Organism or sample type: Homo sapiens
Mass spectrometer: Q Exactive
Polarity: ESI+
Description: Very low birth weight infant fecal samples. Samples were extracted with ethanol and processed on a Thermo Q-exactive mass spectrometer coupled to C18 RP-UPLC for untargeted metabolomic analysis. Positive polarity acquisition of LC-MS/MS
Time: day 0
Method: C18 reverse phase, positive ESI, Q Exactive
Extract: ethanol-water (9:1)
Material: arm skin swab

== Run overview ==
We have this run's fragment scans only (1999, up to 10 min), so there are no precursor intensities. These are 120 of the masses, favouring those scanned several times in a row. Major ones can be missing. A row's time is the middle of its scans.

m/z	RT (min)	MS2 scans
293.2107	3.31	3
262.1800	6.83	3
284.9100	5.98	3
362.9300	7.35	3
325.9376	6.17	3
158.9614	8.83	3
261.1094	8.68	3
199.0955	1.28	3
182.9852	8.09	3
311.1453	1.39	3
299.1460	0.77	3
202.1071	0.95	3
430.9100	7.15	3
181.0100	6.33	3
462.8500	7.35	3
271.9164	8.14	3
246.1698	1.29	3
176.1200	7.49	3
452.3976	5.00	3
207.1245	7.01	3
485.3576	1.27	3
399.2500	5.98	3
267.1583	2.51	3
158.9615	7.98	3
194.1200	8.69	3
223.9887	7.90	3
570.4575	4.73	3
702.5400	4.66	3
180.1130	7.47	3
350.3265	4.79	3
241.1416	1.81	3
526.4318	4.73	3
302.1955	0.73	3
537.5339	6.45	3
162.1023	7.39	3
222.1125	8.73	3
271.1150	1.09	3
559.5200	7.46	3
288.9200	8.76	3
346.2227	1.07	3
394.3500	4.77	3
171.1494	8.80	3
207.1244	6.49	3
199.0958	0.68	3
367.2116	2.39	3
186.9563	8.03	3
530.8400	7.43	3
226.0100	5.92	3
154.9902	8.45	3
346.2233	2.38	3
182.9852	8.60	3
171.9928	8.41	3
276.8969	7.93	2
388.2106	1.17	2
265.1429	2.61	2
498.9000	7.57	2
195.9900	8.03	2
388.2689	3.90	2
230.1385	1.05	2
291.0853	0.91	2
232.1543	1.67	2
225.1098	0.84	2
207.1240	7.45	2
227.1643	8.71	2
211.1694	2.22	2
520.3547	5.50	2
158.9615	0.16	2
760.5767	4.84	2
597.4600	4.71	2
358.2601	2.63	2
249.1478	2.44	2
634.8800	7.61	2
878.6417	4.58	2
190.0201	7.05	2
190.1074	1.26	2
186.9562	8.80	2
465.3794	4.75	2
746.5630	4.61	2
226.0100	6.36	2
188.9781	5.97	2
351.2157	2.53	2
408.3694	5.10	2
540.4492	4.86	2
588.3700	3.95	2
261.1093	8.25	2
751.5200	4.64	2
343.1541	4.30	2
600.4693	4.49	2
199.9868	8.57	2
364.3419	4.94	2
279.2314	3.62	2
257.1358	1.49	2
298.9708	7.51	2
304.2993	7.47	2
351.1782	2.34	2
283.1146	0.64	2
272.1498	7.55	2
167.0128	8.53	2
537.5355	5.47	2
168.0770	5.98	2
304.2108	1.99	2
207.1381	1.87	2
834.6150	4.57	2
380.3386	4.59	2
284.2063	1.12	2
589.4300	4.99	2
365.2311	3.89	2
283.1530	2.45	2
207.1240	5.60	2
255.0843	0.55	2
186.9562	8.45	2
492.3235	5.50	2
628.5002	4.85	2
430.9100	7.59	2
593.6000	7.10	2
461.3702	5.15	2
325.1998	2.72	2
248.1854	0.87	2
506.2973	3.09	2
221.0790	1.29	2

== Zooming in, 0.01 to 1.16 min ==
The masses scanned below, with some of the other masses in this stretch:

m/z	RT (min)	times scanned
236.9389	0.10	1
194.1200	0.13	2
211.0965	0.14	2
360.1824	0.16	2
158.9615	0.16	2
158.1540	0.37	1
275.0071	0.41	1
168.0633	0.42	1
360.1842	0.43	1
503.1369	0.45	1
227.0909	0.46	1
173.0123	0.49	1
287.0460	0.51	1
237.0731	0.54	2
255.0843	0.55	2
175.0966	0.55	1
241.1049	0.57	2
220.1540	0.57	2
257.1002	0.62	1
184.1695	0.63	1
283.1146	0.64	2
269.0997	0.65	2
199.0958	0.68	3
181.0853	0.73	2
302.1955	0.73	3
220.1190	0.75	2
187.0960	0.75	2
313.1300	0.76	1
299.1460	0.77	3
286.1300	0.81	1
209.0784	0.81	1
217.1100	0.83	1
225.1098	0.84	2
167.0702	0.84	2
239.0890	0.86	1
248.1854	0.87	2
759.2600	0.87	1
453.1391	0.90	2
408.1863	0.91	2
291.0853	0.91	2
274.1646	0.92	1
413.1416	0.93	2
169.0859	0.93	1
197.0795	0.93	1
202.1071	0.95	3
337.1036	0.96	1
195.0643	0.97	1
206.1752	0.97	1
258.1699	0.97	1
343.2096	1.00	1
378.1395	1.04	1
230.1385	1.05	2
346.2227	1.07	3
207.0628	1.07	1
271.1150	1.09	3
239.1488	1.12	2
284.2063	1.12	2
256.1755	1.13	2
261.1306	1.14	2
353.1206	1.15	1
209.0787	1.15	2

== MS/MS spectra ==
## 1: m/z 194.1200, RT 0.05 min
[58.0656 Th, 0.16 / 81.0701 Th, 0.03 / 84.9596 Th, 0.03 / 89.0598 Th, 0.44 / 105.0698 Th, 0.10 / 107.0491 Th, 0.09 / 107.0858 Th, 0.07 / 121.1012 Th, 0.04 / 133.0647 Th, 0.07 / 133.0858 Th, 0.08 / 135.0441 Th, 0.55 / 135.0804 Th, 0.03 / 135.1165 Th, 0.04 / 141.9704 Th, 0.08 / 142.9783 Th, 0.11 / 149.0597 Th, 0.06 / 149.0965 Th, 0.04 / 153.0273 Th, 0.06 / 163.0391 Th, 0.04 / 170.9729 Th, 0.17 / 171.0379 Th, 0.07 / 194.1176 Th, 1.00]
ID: C11H16NO2+; most likely C11H15NO2 as [M+H]+. No structure assigned. (p = 0.83).
Assigned peaks: 58.0656 C3H8N+ | 81.0701 C6H9+ | 105.0698 C8H9+ (loss of C3H7NO2) | 107.0491 C7H7O+ (loss of C4H9NO) | 107.0858 C8H11+ (loss of C3H5NO2) | 121.1012 C9H13+ (loss of C2H3NO2) | 133.0647 C9H9O+ (loss of C2H7NO) | 135.0441 C8H7O2+ (loss of C3H9N) | 135.0804 C9H11O+ (loss of C2H5NO) | 135.1165 C10H15+ (loss of CHNO2) | 149.0597 C9H9O2+ (loss of C2H7N) | 149.0965 C10H13O+ (loss of CH3NO) | 194.1176 C11H16NO2+ precursor

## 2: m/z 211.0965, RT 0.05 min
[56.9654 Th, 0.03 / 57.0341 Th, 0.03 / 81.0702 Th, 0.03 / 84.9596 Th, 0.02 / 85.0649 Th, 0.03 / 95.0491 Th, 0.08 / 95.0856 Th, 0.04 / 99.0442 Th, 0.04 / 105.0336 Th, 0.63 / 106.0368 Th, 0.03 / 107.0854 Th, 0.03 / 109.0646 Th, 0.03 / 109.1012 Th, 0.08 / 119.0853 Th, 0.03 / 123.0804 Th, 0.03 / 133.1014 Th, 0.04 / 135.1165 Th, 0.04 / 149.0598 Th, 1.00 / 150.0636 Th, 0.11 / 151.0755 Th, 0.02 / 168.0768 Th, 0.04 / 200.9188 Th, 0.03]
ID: [M+H]+ of C11H14O4; a weak lead is 2-(2-Hydroxyethoxy)ethyl benzoate, O=C(OCCOCCO)c1ccccc1 or something close to it. (p = 0.52).
Assigned peaks: 95.0491 C6H7O+ | 105.0336 C7H5O+ | 109.1012 C8H13+ | 133.1014 C10H13+ (loss of CH2O4) | 149.0598 C9H9O2+ (loss of C2H6O2)
Possible structures for C11H14O4 [M+H]+ (probability): 2-(2-Hydroxyethoxy)ethyl benzoate, O=C(OCCOCCO)c1ccccc1 (0.43) | none of these (0.57)

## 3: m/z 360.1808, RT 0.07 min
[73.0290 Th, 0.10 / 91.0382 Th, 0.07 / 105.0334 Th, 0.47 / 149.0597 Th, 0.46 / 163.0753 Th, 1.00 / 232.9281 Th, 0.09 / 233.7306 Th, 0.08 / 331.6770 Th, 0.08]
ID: [M+NH4]+ of C20H22O5; a weak lead is Di(propylene glycol) dibenzoate, CC(COCC(C)OC(=O)c1ccccc1)OC(=O)c1ccccc1 or something close to it. (p = 0.66). Likely class: Benzene and substituted derivatives.
Assigned peaks: 73.0290 C3H5O2+ | 91.0382 C3H7O3+ | 105.0334 C7H5O+ | 149.0597 C9H9O2+ | 163.0753 C10H11O2+
Possible structures for C20H22O5 [M+NH4]+ (probability): Di(propylene glycol) dibenzoate, CC(COCC(C)OC(=O)c1ccccc1)OC(=O)c1ccccc1 (0.46) | 2-(2-benzoyloxypropoxy)propyl benzoate, CC(COC(=O)c1ccccc1)OCC(C)OC(=O)c1ccccc1 (0.16) | 2-(1-benzoyloxypropan-2-yloxy)propyl benzoate, CC(COC(=O)c1ccccc1)OC(C)COC(=O)c1ccccc1 (0.10) | 3-(3-benzoyloxypropoxy)propyl benzoate, O=C(OCCCOCCCOC(=O)c1ccccc1)c1ccccc1 (0.08) | none of these (0.20)

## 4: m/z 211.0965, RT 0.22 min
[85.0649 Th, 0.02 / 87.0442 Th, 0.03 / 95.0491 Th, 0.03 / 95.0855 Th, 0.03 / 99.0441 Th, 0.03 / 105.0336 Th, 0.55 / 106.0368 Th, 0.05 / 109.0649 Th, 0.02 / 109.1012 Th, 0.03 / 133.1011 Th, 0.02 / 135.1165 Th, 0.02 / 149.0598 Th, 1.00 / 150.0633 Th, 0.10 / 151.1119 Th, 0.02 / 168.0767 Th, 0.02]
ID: [M+H]+ of C11H14O4; a weak lead is 2-(2-Hydroxyethoxy)ethyl benzoate, O=C(OCCOCCO)c1ccccc1 or something close to it. (p = 0.52). Likely class: Benzene and substituted derivatives.
Assigned peaks: 105.0336 C7H5O+ | 149.0598 C9H9O2+ (loss of C2H6O2)
Possible structures for C11H14O4 [M+H]+ (probability): 2-(2-Hydroxyethoxy)ethyl benzoate, O=C(OCCOCCO)c1ccccc1 (0.44) | none of these (0.56)

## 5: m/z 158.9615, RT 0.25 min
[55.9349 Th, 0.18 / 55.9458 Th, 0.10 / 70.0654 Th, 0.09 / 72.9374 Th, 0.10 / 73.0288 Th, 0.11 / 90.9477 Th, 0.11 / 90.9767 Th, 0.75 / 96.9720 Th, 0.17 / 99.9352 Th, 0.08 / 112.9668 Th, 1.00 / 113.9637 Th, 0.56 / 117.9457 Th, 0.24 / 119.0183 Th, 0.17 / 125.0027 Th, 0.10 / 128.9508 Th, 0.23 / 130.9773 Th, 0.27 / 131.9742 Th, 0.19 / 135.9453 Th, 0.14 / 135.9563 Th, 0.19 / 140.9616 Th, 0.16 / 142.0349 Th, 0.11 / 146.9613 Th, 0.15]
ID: Likely salt cluster ion. (p = 0.80)

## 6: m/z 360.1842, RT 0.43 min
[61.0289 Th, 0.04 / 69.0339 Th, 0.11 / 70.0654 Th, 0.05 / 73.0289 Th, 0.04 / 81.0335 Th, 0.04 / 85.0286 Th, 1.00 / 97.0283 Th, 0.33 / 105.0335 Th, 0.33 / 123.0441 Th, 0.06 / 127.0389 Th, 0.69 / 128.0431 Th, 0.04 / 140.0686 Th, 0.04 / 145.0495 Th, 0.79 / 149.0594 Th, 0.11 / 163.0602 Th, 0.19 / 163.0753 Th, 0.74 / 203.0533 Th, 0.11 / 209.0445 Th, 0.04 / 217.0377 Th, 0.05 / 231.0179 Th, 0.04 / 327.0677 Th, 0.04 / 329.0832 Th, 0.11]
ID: Ion formula probably C13H30NO10+. A better scan would help confirm this. (p = 0.74).
Assigned peaks: 69.0339 C4H5O+ | 73.0289 C3H5O2+ | 85.0286 C4H5O2+ | 97.0283 C5H5O2+ | 105.0335 C7H5O+ | 123.0441 C7H7O2+ | 127.0389 C6H7O3+ | 145.0495 C6H9O4+ | 149.0594 C9H9O2+ | 163.0602 C6H11O5+ | 163.0753 C10H11O2+

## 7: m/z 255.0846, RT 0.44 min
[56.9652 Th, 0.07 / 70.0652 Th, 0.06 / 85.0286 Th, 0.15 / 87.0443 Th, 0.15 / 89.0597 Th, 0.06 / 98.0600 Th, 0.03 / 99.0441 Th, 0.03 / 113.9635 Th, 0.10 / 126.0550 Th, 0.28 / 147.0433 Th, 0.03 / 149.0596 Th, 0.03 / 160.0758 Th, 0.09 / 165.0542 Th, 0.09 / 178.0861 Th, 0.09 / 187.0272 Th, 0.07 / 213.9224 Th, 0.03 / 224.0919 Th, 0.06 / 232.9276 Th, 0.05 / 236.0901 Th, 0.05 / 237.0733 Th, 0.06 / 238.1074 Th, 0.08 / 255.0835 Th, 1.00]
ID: Neutral losses: H2O to 237.0733. Low-mass fragments fit 89.0597 C4H9O2+, 87.0443 C4H7O2+, 85.0286 C4H5O2+, 70.0652 C4H8N+. Formula: undetermined. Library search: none.

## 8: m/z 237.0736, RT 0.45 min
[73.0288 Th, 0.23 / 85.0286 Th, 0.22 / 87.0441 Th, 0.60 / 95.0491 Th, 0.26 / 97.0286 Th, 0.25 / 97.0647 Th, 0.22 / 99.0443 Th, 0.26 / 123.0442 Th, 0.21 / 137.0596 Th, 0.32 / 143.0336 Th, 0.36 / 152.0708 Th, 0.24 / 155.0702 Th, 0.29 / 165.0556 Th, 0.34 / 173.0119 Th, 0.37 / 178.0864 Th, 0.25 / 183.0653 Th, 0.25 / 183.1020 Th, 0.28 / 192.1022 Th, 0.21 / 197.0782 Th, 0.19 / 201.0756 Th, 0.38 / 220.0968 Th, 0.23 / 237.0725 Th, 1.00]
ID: Ion formula probably C10H14NaO5+. This ion alone may not settle the call. (p = 0.76).
Assigned peaks: 73.0288 C3H5O2+ | 85.0286 C4H5O2+ | 87.0441 C4H7O2+ | 95.0491 C6H7O+ | 97.0286 C5H5O2+ | 97.0647 C6H9O+ | 99.0443 C5H7O2+ | 123.0442 C7H7O2+ | 137.0596 C8H9O2+ | 143.0336 C6H7O4+ (loss of C4H7NaO) | 155.0702 C8H11O3+ (loss of C2H3NaO2) | 165.0556 C9H9O3+ | 183.0653 C9H11O4+ (loss of CH3NaO) | 201.0756 C9H13O5+ (loss of CHNa) | 237.0725 C10H14NaO5+ precursor

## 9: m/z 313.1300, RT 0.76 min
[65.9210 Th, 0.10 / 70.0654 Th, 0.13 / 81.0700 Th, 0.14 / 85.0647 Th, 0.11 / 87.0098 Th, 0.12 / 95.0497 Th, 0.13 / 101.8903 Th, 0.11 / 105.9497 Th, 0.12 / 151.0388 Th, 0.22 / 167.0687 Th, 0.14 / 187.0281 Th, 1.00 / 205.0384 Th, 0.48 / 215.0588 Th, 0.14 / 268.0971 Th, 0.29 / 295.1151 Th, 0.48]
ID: Low-mass fragments fit 95.0497 C6H7O+, 81.0700 C6H9+, 70.0654 C4H8N+. Formula: undetermined. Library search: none.

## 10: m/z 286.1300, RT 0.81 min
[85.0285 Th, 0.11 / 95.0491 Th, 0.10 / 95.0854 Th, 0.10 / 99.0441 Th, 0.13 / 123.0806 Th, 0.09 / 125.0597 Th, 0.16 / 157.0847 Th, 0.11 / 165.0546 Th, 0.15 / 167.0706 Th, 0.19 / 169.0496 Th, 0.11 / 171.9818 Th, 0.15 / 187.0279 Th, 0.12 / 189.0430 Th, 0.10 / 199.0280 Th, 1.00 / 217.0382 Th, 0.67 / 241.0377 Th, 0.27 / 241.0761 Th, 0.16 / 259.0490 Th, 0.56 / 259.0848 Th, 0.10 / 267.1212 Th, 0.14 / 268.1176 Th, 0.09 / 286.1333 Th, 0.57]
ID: Low-mass fragments fit 95.0854 C7H11+, 85.0285 C4H5O2+. Formula: undetermined. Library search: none.

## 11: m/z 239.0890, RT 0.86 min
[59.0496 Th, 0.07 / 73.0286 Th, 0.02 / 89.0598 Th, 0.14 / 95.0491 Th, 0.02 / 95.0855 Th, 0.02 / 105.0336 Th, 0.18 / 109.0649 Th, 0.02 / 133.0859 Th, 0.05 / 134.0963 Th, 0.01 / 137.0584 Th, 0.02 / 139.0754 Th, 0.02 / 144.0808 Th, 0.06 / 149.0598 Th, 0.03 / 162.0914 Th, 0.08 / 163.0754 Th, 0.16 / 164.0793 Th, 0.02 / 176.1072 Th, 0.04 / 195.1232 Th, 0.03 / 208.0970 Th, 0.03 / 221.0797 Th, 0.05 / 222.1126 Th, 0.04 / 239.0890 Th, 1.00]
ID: Ion formula probably C10H16NaO5+. (p = 0.56).
Assigned peaks: 59.0496 C3H7O+ | 73.0286 C3H5O2+ | 89.0598 C4H9O2+ | 95.0491 C6H7O+ | 95.0855 C7H11+ | 105.0336 C7H5O+ | 109.0649 C7H9O+ | 133.0859 C6H13O3+ | 139.0754 C8H11O2+ | 149.0598 C9H9O2+ | 163.0754 C10H11O2+ | 221.0797 C10H14NaO4+ (loss of H2O) | 239.0890 C10H16NaO5+ precursor

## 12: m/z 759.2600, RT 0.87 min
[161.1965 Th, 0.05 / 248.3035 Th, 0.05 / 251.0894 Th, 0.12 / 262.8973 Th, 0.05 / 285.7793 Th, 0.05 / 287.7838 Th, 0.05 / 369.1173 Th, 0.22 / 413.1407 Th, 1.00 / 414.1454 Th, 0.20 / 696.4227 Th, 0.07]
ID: Formula candidates: C39H44NaO14+, score 0.10. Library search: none.

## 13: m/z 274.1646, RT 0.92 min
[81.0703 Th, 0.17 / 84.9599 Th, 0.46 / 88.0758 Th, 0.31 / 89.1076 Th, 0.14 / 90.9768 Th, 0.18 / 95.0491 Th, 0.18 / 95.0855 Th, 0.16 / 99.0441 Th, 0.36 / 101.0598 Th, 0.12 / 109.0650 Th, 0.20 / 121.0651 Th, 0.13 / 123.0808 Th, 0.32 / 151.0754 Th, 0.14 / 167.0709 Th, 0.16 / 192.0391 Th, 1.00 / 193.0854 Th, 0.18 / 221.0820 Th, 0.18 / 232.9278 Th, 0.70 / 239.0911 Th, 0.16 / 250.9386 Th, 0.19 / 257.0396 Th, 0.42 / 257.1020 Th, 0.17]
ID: Ion formula probably C13H24NO5+. This ion alone may not settle the call. Some main peaks are unassigned, so the spectrum may be mixed.

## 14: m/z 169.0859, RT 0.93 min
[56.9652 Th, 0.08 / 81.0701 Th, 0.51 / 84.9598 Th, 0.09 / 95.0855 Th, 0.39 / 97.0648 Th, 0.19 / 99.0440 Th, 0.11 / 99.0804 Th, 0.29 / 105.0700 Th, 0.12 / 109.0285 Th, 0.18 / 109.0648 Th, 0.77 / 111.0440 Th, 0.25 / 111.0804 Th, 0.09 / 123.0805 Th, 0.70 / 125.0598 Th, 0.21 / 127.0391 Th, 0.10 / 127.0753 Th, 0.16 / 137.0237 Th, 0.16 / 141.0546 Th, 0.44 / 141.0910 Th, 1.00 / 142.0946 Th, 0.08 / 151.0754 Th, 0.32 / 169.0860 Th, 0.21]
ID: Composition C9H13O3+; not identified further. (p = 1.00).
Assigned peaks: 81.0701 C6H9+ (loss of C3H4O3) | 95.0855 C7H11+ (loss of C2H2O3) | 97.0648 C6H9O+ (loss of C3H4O2) | 99.0440 C5H7O2+ (loss of C4H6O) | 99.0804 C6H11O+ (loss of C3H2O2) | 105.0700 C8H9+ (loss of CH2O2 + H2O) | 109.0285 C6H5O2+ (loss of C3H8O) | 109.0648 C7H9O+ (loss of C2H4O2) | 111.0440 C6H7O2+ (loss of C3H6O) | 111.0804 C7H11O+ (loss of C2H2O2) | 125.0598 C7H9O2+ (loss of C2H4O) | 127.0391 C6H7O3+ (loss of C3H6) | 127.0753 C7H11O2+ (loss of C2H2O) | 141.0546 C7H9O3+ (loss of C2H4) | 141.0910 C8H13O2+ (loss of CO) | 151.0754 C9H11O2+ (loss of H2O) | 169.0860 C9H13O3+ precursor

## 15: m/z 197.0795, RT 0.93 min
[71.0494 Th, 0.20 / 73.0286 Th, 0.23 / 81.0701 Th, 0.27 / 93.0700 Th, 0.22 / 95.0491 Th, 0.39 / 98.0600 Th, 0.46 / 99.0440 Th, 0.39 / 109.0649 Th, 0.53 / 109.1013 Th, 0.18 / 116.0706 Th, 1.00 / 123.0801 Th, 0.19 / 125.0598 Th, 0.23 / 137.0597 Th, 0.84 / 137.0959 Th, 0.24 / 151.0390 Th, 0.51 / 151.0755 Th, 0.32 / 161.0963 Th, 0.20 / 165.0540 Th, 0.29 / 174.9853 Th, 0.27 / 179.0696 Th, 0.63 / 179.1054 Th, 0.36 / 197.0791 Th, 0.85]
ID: Neutral losses: H2O to 179.0696, CH4O to 165.0540. Low-mass fragments fit 125.0598 C7H9O2+, 116.0706 C5H10NO2+, 109.1013 C8H13+, 109.0649 C7H9O+, 93.0700 C7H9+, 81.0701 C6H9+, 73.0286 C3H5O2+, 71.0494 C4H7O+. Formula: undetermined. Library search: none.

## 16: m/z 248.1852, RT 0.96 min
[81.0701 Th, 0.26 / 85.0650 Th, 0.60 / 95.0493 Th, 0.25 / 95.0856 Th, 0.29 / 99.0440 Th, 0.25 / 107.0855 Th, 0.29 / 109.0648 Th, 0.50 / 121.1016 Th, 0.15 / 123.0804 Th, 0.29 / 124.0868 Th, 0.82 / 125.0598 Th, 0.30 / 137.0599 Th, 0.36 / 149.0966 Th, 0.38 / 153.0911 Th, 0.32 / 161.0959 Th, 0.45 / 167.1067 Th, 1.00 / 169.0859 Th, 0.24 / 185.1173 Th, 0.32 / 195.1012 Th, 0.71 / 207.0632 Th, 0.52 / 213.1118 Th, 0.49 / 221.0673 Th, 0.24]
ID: C12H26NO4+; most likely C12H22O4 as [M+NH4]+. No structure assigned. (p = 0.85).
Assigned peaks: 81.0701 C6H9+ | 85.0650 C5H9O+ | 95.0493 C6H7O+ | 95.0856 C7H11+ | 99.0440 C5H7O2+ | 107.0855 C8H11+ | 109.0648 C7H9O+ | 121.1016 C9H13+ | 125.0598 C7H9O2+ | 149.0966 C10H13O+ | 153.0911 C9H13O2+ | 167.1067 C10H15O2+ | 185.1173 C10H17O3+

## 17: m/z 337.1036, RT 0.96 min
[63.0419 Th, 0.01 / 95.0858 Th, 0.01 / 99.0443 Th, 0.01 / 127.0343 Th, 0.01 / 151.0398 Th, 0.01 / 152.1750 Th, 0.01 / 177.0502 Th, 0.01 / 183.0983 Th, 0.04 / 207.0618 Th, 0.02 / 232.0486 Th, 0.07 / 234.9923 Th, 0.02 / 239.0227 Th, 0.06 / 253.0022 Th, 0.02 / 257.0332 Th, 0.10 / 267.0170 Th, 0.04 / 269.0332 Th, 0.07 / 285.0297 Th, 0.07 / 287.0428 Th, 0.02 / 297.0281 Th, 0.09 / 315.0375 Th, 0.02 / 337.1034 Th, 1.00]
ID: Ion formula probably C18H18NaO5+. A better scan would help confirm this.

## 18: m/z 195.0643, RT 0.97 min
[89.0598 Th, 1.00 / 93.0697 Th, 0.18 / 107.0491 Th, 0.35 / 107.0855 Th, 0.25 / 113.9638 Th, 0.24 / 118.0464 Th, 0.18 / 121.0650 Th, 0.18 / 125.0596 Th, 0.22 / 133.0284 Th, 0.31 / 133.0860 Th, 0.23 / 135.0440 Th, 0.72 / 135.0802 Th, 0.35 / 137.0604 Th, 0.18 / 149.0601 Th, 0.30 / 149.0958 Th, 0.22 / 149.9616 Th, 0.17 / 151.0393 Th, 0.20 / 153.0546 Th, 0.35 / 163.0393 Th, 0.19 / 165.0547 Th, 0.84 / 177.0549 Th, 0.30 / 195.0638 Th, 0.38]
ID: Composition C10H11O4+; not identified further. (p = 0.98).
Assigned peaks: 93.0697 C7H9+ | 107.0491 C7H7O+ (loss of C3H4O3) | 107.0855 C8H11+ (loss of C2O4) | 121.0650 C8H9O+ (loss of C2H2O3) | 125.0596 C7H9O2+ (loss of C3H2O2) | 133.0284 C8H5O2+ (loss of C2H6O2) | 135.0440 C8H7O2+ (loss of C2H4O2) | 137.0604 C8H9O2+ (loss of C2H2O2) | 149.0601 C9H9O2+ (loss of CH2O2) | 151.0393 C8H7O3+ (loss of C2H4O) | 153.0546 C8H9O3+ (loss of C2H2O) | 163.0393 C9H7O3+ (loss of CH4O) | 165.0547 C9H9O3+ (loss of CH2O) | 177.0549 C10H9O3+ (loss of H2O) | 195.0638 C10H11O4+ precursor

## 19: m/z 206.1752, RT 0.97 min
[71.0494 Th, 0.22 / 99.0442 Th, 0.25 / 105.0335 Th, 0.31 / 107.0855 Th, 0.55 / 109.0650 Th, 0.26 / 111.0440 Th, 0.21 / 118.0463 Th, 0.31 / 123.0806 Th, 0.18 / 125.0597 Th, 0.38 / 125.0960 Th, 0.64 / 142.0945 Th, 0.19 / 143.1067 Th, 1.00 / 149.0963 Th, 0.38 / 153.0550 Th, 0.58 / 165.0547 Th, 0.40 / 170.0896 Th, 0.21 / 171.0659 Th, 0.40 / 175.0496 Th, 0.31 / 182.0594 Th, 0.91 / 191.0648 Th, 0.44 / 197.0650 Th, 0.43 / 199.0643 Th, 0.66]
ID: C10H24NO3+; most likely C10H20O3 as [M+NH4]+. No structure assigned. Some main peaks are unassigned, so the spectrum may be mixed.

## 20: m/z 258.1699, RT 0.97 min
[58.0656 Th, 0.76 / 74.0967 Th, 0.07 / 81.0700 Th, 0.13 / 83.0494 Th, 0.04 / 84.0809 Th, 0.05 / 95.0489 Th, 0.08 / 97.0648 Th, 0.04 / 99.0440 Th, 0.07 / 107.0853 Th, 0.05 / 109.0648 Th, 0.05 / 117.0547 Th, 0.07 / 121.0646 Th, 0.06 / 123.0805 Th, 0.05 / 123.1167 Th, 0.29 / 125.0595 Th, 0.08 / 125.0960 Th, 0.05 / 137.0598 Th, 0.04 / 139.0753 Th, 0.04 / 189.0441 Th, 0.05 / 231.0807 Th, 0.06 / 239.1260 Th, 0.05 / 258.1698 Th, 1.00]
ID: Composition C13H24NO4+; not identified further. (p = 0.99).
Assigned peaks: 58.0656 C3H8N+ | 74.0967 C4H12N+ | 81.0700 C6H9+ | 83.0494 C5H7O+ | 84.0809 C5H10N+ | 95.0489 C6H7O+ | 97.0648 C6H9O+ | 99.0440 C5H7O2+ | 107.0853 C8H11+ | 109.0648 C7H9O+ | 117.0547 C5H9O3+ | 121.0646 C8H9O+ | 123.1167 C9H15+ | 125.0595 C7H9O2+ | 137.0598 C8H9O2+ | 139.0753 C8H11O2+ | 258.1698 C13H24NO4+ precursor

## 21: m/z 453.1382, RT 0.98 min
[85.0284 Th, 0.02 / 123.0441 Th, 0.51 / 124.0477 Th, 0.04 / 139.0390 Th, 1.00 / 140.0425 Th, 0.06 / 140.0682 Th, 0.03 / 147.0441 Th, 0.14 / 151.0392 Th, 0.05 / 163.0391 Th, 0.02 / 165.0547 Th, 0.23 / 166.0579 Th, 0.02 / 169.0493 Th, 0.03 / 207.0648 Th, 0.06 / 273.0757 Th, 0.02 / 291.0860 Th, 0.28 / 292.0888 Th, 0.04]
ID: [M+H]+ of C21H24O11; a weak lead is Catechin 7-O-glucopyranoside, OCC1OC(Oc2cc(O)c3c(c2)OC(c2ccc(O)c(O)c2)C(O)C3)C(O)C(O)C1O or something close to it. (p = 0.50). Likely class: Flavonoids.
Assigned peaks: 123.0441 C7H7O2+ | 139.0390 C7H7O3+ | 147.0441 C9H7O2+ | 151.0392 C8H7O3+ | 165.0547 C9H9O3+ | 207.0648 C11H11O4+ | 291.0860 C15H15O6+

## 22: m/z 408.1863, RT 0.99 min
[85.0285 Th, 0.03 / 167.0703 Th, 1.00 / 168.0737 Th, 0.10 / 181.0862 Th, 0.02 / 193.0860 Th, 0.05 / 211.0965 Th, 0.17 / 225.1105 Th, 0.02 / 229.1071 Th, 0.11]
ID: [M+NH4]+ of C17H26O10; a weak lead is COc1cc(CC(O)CO)cc(OC)c1OC1OC(CO)C(O)C(O)C1O or something close to it. (p = 0.53).
Assigned peaks: 167.0703 C9H11O3+ | 193.0860 C11H13O3+ | 211.0965 C11H15O4+ | 229.1071 C11H17O5+

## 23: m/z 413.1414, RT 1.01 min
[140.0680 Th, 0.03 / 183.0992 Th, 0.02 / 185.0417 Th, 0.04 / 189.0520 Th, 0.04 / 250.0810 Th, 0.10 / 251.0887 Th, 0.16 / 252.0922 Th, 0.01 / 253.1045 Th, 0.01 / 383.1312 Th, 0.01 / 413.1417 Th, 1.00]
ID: Elutes with scan 22, and the two masses fit one molecule, C17H26O10, as [M+NH4]+ there and [M+Na]+ here. So this ion is probably C17H26NaO10+.
Assigned peaks: 183.0992 C8H16NaO3+ | 185.0417 C6H10NaO5+ | 189.0520 C9H10NaO3+ | 250.0810 C11H15NaO5+• | 251.0887 C11H16NaO5+ | 253.1045 C11H18NaO5+ | 413.1417 C17H26NaO10+ precursor
Possible structures for C17H26O10 [M+Na]+ (probability): COc1cc(CC(O)CO)cc(OC)c1OC1OC(CO)C(O)C(O)C1O (0.48) | none of these (0.52)

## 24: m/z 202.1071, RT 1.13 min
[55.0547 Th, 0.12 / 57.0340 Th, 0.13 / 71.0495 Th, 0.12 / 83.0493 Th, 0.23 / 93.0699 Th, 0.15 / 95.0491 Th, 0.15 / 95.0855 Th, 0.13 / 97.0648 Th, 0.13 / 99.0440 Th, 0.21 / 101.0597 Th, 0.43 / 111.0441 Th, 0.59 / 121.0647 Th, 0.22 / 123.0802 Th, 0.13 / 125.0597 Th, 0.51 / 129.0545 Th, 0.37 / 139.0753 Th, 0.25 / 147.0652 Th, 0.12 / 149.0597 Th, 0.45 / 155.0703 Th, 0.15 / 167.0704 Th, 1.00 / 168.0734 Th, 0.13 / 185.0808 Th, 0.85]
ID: Composition C9H16NO4+; not identified further. (p = 0.99).
Assigned peaks: 55.0547 C4H7+ | 57.0340 C3H5O+ | 71.0495 C4H7O+ | 83.0493 C5H7O+ | 93.0699 C7H9+ | 95.0491 C6H7O+ | 95.0855 C7H11+ | 97.0648 C6H9O+ | 99.0440 C5H7O2+ | 101.0597 C5H9O2+ | 111.0441 C6H7O2+ (loss of C3H9NO2) | 121.0647 C8H9O+ | 125.0597 C7H9O2+ (loss of C2H7NO2) | 129.0545 C6H9O3+ (loss of C3H7NO) | 139.0753 C8H11O2+ (loss of CH5NO2) | 147.0652 C6H11O4+ (loss of C3H5N) | 149.0597 C9H9O2+ (loss of 2 H2O + NH3) | 155.0703 C8H11O3+ (loss of CH5NO) | 167.0704 C9H11O3+ (loss of H2O + NH3) | 185.0808 C9H13O4+ (loss of NH3)

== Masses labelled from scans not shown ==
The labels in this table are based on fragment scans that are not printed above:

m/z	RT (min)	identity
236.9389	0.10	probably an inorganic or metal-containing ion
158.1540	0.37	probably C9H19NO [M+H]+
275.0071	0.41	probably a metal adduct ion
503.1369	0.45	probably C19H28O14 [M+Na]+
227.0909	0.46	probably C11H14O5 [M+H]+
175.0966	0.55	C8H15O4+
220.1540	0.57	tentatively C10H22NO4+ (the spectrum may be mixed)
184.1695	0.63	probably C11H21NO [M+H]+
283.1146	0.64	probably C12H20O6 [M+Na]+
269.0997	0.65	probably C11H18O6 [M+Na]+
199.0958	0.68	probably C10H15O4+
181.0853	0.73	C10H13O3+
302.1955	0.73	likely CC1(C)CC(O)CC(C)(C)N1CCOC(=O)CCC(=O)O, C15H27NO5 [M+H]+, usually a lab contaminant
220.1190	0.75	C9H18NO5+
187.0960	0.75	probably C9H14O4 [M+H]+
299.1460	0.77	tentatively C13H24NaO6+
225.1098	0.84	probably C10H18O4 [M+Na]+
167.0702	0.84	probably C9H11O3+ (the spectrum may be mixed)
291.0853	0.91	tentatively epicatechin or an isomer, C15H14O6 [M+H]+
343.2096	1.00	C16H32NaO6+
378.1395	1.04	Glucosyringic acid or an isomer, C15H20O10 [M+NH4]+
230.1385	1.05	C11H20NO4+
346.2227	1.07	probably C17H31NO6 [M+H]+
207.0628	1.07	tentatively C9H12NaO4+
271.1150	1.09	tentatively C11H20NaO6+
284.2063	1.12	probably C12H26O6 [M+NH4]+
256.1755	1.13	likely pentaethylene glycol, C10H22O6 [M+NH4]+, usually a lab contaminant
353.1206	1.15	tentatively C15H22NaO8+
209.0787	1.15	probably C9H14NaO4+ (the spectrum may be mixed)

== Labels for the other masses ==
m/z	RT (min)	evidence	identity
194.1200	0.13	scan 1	probably C11H15NO2 [M+H]+
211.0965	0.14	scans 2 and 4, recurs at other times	tentatively 2-(2-Hydroxyethoxy)ethyl benzoate or an isomer, C11H14O4 [M+H]+, usually a lab contaminant (perhaps background, or a peak's tail)
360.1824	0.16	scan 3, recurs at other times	tentatively Di(propylene glycol) dibenzoate or an isomer, C20H22O5 [M+NH4]+, usually a lab contaminant (perhaps background, or a peak's tail)
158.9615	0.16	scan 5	probably a salt cluster ion
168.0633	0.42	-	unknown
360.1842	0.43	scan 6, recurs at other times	tentatively C13H30NO10+ (perhaps background, or a peak's tail)
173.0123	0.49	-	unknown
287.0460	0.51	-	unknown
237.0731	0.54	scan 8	tentatively C10H14NaO5+
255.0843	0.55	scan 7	unknown
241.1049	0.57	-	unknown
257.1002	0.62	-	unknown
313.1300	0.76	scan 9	unknown
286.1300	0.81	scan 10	unknown
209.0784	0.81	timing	probably [M+Na]+ of the molecule that gives 187.0960 (C9H14O4)
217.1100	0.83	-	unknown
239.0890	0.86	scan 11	tentatively C10H16NaO5+
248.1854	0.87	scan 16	probably C12H22O4 [M+NH4]+
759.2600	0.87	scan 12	unknown
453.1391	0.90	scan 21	tentatively Catechin 7-O-glucopyranoside or an isomer, C21H24O11 [M+H]+
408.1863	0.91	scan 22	tentatively COc1cc(CC(O)CO)cc(OC)c1OC1OC(CO)C(O)C(O)C1O or an isomer, C17H26O10 [M+NH4]+
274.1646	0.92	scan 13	tentatively C13H24NO5+ (the spectrum may be mixed)
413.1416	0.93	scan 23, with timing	probably [M+Na]+ of the molecule that gives 408.1863 (tentatively COc1cc(CC(O)CO)cc(OC)c1OC1OC(CO)C(O)C(O)C1O or an isomer)
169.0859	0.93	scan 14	C9H13O3+
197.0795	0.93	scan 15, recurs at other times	unknown (perhaps background, or a peak's tail)
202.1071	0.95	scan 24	C9H16NO4+
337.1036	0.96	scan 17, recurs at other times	tentatively C18H18NaO5+ (perhaps background, or a peak's tail)
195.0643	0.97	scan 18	C10H11O4+
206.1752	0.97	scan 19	probably C10H20O3 [M+NH4]+ (the spectrum may be mixed)
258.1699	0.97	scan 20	C13H24NO4+
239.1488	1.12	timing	probably [M+H]+ of the molecule that gives 256.1755 (likely pentaethylene glycol), usually a lab contaminant
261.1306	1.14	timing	probably [M+Na]+ of the molecule that gives 256.1755 (likely pentaethylene glycol), usually a lab contaminant

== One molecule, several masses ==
- At 0.75 min, 2 masses probably come from one molecule, C9H14O4: 187.0960 [M+H]+ and 209.0784 [M+Na]+.
- At 0.91 min, 2 masses probably come from one molecule, tentatively COc1cc(CC(O)CO)cc(OC)c1OC1OC(CO)C(O)C(O)C1O or an isomer (C17H26O10): 408.1863 [M+NH4]+ and 413.1416 [M+Na]+.
- At 1.13 min, 3 masses probably come from one molecule, likely pentaethylene glycol (C10H22O6), usually a lab contaminant: 256.1755 [M+NH4]+, 239.1488 [M+H]+ and 261.1306 [M+Na]+.